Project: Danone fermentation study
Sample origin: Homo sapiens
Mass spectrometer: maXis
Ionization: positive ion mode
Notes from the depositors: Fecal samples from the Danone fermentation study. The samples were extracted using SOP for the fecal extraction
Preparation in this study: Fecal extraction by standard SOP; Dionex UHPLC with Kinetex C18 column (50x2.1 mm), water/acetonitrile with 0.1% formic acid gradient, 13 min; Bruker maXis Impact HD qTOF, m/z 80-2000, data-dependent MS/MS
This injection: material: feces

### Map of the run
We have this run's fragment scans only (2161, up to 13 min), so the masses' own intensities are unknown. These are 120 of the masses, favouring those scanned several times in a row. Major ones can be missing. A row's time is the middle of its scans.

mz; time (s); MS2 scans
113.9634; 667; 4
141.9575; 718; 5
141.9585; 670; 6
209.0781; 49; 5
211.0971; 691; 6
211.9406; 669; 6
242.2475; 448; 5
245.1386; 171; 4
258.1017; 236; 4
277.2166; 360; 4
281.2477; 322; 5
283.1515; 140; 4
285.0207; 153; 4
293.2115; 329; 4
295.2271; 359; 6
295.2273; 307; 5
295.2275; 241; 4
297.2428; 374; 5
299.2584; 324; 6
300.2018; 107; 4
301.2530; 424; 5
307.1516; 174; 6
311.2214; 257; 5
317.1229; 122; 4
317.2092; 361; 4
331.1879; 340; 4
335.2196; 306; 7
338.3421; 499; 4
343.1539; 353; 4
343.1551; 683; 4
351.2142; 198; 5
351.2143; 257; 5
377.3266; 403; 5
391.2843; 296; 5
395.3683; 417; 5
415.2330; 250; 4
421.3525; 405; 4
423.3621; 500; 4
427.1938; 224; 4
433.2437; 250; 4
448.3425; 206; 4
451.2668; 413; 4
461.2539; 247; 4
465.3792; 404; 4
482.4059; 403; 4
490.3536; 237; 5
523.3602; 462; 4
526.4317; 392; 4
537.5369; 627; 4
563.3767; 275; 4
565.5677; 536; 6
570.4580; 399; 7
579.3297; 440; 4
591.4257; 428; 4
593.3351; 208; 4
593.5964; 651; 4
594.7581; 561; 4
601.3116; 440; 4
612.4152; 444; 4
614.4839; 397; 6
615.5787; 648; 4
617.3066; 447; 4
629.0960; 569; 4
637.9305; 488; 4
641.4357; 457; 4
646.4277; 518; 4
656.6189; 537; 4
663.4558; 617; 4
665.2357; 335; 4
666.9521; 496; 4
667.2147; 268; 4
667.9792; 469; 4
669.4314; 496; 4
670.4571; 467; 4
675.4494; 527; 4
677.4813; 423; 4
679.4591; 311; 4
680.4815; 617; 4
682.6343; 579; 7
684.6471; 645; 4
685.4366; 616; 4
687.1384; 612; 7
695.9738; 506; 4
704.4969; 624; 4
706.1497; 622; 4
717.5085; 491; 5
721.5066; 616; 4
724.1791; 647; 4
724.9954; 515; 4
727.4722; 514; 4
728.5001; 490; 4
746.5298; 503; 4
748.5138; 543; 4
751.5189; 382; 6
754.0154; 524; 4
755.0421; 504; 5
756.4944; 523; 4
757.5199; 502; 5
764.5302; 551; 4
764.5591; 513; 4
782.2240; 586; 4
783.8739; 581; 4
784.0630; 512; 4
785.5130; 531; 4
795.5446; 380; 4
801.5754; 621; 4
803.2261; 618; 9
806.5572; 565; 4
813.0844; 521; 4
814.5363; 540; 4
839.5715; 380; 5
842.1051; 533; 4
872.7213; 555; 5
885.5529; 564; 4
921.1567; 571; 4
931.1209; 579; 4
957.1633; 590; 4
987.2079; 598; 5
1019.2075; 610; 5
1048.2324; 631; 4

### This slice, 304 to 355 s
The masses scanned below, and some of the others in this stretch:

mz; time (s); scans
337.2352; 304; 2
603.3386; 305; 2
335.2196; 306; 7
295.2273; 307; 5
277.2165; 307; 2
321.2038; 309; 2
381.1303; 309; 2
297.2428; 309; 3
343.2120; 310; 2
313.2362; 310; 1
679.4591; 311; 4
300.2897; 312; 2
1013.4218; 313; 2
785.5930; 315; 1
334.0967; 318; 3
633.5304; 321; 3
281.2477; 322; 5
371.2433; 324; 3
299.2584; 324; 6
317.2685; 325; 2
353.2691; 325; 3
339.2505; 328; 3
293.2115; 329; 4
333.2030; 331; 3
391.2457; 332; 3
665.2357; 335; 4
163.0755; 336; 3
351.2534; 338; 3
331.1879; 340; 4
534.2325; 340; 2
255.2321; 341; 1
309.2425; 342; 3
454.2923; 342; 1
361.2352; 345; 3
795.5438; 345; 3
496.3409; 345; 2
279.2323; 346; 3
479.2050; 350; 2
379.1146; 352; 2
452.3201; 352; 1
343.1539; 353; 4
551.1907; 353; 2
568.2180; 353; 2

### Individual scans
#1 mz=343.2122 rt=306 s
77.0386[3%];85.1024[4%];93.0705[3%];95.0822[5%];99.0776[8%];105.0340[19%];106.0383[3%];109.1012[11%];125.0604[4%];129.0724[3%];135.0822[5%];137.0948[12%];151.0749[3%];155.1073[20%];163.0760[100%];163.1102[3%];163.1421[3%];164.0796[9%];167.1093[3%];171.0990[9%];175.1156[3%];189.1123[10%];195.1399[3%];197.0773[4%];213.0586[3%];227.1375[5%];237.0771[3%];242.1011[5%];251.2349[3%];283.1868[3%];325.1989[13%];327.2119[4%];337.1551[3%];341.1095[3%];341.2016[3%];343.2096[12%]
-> Ion formula probably C18H31O6+. This scan alone may not settle the call.
Ranked candidates for C18H30O6 [M+H]+:
  0.06 CCCC1(O)C(CC)C(=O)C(C(=O)OCC)C(C)C1C(=O)OCC
  0.05 COC1COC(=O)CCCC(C)C(OC)COC(=O)CC=CC1C
  0.89 other

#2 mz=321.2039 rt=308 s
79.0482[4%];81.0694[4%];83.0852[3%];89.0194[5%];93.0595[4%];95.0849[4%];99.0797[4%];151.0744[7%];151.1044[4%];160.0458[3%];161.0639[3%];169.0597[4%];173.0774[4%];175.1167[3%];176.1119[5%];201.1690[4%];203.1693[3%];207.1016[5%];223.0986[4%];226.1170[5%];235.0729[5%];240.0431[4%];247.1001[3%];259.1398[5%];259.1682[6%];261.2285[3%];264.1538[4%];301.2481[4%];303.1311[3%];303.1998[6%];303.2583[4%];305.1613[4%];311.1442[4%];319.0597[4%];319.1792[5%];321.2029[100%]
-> Composition C17H30NaO4+; not identified further. Another ion of the same compound would help confirm this.

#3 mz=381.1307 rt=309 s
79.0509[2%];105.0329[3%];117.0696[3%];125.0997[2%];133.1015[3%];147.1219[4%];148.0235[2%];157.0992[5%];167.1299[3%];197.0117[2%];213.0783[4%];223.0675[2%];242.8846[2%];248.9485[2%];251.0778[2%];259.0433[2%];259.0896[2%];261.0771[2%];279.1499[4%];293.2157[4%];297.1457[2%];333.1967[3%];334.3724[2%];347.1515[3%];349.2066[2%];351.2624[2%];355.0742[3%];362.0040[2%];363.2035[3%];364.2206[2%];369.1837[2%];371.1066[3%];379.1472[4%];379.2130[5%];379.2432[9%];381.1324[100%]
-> Fragment formulas: 297.1457 C17H22NaO3+, 133.1015 C10H13+, 117.0696 C9H9+, 105.0329 C7H5O+. Ion formula probably C20H22NaO6+.

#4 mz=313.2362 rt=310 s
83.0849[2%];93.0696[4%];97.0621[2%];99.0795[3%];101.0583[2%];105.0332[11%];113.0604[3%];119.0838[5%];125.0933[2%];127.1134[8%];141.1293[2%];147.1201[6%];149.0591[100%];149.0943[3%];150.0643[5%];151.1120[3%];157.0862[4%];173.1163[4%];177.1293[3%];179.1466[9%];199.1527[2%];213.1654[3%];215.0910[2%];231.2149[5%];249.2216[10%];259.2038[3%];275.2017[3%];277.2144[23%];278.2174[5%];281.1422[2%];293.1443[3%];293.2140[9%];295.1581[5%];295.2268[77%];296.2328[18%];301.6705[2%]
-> Composition C18H33O4+; not identified further. Another ion of the same compound would help confirm this.

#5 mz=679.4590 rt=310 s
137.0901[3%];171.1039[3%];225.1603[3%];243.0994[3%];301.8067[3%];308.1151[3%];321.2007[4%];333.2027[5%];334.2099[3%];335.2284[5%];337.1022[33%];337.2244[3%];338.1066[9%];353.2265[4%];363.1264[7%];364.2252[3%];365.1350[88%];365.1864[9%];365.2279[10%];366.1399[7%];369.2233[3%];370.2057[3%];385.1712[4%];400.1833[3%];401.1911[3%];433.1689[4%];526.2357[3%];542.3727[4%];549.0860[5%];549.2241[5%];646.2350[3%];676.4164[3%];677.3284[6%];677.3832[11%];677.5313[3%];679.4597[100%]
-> Ion formula probably C33H68NaO12+. Another ion of the same compound would help confirm this.

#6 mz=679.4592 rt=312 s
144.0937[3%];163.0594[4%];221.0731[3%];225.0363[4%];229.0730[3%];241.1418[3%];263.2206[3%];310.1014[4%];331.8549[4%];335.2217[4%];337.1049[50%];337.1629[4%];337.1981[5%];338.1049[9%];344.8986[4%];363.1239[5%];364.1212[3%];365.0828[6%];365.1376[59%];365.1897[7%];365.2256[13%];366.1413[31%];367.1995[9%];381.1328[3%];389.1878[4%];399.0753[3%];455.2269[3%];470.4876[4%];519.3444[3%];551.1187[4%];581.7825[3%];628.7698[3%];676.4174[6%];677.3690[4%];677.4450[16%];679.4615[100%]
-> Ion formula probably C33H68NaO12+. Another ion of the same compound would help confirm this.

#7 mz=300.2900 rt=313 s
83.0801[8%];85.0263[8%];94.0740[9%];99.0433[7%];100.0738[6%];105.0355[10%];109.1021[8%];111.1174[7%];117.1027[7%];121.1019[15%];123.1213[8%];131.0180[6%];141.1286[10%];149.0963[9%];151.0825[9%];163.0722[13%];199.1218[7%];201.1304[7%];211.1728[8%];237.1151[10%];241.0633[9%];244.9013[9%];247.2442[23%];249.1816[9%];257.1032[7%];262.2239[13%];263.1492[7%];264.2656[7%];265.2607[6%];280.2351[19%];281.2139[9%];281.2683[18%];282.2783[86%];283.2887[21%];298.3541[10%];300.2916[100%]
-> Losses from the precursor: H2O to 282.2783. By mass alone: 111.1174 C8H15+. Candidate ion formulas, none certain: C18H38NO2+ 0.31.

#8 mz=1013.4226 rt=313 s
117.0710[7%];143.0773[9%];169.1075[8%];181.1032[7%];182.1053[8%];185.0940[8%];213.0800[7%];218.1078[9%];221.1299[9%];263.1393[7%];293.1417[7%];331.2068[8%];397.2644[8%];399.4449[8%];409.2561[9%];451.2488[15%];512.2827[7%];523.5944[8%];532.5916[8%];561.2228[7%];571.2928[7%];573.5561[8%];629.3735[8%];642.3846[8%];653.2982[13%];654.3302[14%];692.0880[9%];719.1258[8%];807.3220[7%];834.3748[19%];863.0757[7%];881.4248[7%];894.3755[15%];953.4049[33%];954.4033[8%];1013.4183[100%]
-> Ion formula probably C46H70NaO23+. This scan alone may not settle the call.

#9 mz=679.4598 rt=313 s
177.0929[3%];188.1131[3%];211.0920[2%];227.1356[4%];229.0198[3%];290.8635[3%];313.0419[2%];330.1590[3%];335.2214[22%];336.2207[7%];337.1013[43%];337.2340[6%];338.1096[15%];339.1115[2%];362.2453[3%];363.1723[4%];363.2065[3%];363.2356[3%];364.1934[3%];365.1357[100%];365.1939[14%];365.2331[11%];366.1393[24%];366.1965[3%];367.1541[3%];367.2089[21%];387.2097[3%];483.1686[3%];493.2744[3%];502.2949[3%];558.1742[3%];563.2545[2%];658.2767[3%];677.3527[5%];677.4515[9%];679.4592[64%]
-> Ion formula probably C33H68NaO12+. Another ion of the same compound would help confirm this.

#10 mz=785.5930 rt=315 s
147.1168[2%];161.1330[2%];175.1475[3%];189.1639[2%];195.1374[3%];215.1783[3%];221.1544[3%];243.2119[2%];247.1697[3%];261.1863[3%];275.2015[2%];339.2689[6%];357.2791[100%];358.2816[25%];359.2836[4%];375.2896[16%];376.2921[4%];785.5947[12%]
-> Peaks explained: 375.2896 C24H39O3+, 357.2791 C24H37O2+, 339.2689 C24H35O+. Composition C48H81O8+; not identified further.

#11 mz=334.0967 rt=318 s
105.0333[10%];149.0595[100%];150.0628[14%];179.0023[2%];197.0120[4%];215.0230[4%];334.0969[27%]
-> Unassigned.

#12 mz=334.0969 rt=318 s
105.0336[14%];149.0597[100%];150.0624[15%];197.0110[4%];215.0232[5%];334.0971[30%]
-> No annotation.

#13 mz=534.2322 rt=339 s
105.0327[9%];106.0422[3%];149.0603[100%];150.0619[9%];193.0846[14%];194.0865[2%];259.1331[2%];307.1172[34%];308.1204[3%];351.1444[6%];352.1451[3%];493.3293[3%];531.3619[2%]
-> Peaks explained: 307.1172 C16H19O6+, 149.0603 C9H9O2+, 105.0327 C7H5O+. Ion C27H36NO10+, likely [M+NH4]+ of C27H32O10; structure open. Class: Benzene and substituted derivatives.
Ranked candidates for C27H32O10 [M+NH4]+:
  0.20 O=C(CCCC(=O)OCCOCCOC(=O)c1ccccc1)OCCOCCOC(=O)c1ccccc1 (in silico)
  0.80 other

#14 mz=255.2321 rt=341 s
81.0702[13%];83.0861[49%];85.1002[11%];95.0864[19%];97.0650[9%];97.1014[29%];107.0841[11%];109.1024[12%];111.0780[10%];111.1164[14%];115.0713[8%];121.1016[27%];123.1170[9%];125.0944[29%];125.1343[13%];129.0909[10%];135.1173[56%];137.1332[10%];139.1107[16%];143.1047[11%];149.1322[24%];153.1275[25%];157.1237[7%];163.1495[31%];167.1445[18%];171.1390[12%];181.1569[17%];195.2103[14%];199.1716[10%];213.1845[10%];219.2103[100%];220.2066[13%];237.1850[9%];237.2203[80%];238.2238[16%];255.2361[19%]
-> Fragments: 237.2203 C16H29O+, 219.2103 C16H27+. Composition C16H31O2+; not identified further.

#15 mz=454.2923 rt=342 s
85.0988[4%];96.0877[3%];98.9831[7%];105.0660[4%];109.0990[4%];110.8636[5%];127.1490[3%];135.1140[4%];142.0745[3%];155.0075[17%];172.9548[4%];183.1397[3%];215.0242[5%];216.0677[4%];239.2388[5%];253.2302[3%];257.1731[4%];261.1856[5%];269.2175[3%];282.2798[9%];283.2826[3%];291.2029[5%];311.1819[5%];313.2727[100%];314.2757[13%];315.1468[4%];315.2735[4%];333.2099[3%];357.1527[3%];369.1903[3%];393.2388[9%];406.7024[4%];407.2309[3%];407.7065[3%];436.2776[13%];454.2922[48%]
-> Peaks explained: 393.2388 C19H38O6P+, 313.2727 C19H37O3+, 282.2798 C18H36NO+. lysophosphatidylethanolamine; LPE 16:0; C21H44NO7P; [M+H]+.

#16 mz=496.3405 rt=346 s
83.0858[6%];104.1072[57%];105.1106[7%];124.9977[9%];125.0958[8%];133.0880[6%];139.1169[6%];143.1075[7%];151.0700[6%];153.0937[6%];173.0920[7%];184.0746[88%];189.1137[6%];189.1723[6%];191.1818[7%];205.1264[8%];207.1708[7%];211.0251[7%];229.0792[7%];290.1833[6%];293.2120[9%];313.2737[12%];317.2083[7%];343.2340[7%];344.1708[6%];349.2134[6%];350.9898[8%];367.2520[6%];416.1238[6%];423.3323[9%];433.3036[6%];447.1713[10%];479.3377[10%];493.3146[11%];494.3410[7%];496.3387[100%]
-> Peaks explained: 349.2134 C17H34O5P+, 313.2737 C19H37O3+, 143.1075 C8H15O2+, 125.0958 C8H13O+, 104.1072 C5H14NO+, 83.0858 C6H11+. LPC 16:0, C24H50NO7P, [M+H]+; lysophosphatidylcholine by its class-specific fragments.

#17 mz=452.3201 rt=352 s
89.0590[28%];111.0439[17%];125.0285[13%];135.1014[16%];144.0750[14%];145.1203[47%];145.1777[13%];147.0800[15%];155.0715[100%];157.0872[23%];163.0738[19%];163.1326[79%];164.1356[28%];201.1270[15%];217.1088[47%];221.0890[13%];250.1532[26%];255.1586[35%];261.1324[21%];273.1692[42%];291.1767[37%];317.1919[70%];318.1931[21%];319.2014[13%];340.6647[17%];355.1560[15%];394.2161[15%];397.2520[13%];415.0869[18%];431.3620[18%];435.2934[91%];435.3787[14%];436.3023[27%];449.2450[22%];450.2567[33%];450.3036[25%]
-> Losses from the precursor: NH3 to 435.2934. By mass alone: 163.1326 C8H19O3+, 135.1014 C6H15O3+, 111.0439 C6H7O2+, 89.0590 C4H9O2+. Possible markers: 89.0590 (polyethylene glycol unit).

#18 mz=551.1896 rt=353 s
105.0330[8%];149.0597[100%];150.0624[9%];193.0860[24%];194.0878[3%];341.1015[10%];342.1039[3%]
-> Peaks explained: 341.1015 C19H17O6+, 193.0860 C11H13O3+, 149.0597 C9H9O2+, 105.0330 C7H5O+. Ion C30H31O10+, likely [M+H]+ of C30H30O10; structure open.
Ranked candidates for C30H30O10 [M+H]+:
  0.22 O=C(OCCOCCOC(=O)c1ccccc1C(=O)OCCOCCOC(=O)c1ccccc1)c1ccccc1 (in silico)
  0.78 other

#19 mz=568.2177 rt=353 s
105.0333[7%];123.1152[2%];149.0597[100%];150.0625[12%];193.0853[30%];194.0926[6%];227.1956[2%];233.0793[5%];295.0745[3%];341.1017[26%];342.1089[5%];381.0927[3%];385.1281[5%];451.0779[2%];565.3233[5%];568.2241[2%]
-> Appears at about the same time as scan 18, and the two masses fit one molecule, C30H30O10, as [M+H]+ there and [M+NH4]+ here. That would make the ion C30H34NO10+.
Ranked candidates for C30H30O10 [M+NH4]+:
  0.15 O=C(OCCOCCOC(=O)c1ccccc1C(=O)OCCOCCOC(=O)c1ccccc1)c1ccccc1 (in silico)
  0.06 O=C(OCCOCCOC(=O)c1ccc(C(=O)OCCOCCOC(=O)c2ccccc2)cc1)c1ccccc1 (in silico)
  0.79 other

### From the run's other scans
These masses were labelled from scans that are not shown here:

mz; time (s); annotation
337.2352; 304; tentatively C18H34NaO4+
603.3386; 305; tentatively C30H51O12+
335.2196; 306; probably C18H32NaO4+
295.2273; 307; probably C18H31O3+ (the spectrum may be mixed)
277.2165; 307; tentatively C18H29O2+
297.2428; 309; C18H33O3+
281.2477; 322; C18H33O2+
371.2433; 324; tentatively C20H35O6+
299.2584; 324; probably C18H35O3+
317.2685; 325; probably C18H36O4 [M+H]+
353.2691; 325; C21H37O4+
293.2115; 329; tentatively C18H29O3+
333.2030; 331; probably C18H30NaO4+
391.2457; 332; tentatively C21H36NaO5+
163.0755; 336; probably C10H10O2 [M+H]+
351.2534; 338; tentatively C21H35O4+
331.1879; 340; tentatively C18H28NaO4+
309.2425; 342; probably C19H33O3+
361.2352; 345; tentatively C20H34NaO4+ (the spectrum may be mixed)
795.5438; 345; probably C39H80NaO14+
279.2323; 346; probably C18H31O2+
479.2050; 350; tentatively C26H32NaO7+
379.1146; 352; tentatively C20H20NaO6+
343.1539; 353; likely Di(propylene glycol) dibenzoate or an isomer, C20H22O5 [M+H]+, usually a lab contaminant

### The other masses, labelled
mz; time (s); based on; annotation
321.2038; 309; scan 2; probably C17H30NaO4+
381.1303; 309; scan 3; tentatively C20H22NaO6+
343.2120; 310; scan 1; tentatively C18H31O6+
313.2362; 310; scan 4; probably C18H33O4+
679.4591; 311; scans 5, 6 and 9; tentatively C33H68NaO12+
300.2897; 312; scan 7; unknown
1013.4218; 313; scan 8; tentatively C46H70NaO23+
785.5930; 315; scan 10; C48H81O8+
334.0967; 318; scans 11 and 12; unknown
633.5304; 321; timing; probably [2M+H]+ of the molecule that gives 317.2685 (C18H36O4)
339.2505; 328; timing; probably [M+Na]+ of the molecule that gives 317.2685 (C18H36O4)
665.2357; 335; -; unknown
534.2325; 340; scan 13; probably C27H32O10 [M+NH4]+
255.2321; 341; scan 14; C16H31O2+
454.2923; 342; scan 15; LPE 16:0, C21H44NO7P [M+H]+
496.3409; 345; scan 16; LPC 16:0, C24H50NO7P [M+H]+
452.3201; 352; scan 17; unknown
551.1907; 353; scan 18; probably C30H30O10 [M+H]+
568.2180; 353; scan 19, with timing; probably [M+NH4]+ of the molecule that gives 551.1907 (C30H30O10)

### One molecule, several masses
- At 325 s, 3 masses probably come from one molecule, C18H36O4: 317.2685 [M+H]+, 339.2505 [M+Na]+ and 633.5304 [2M+H]+.
- At 353 s, 2 masses probably come from one molecule, C30H30O10: 551.1907 [M+H]+ and 568.2180 [M+NH4]+.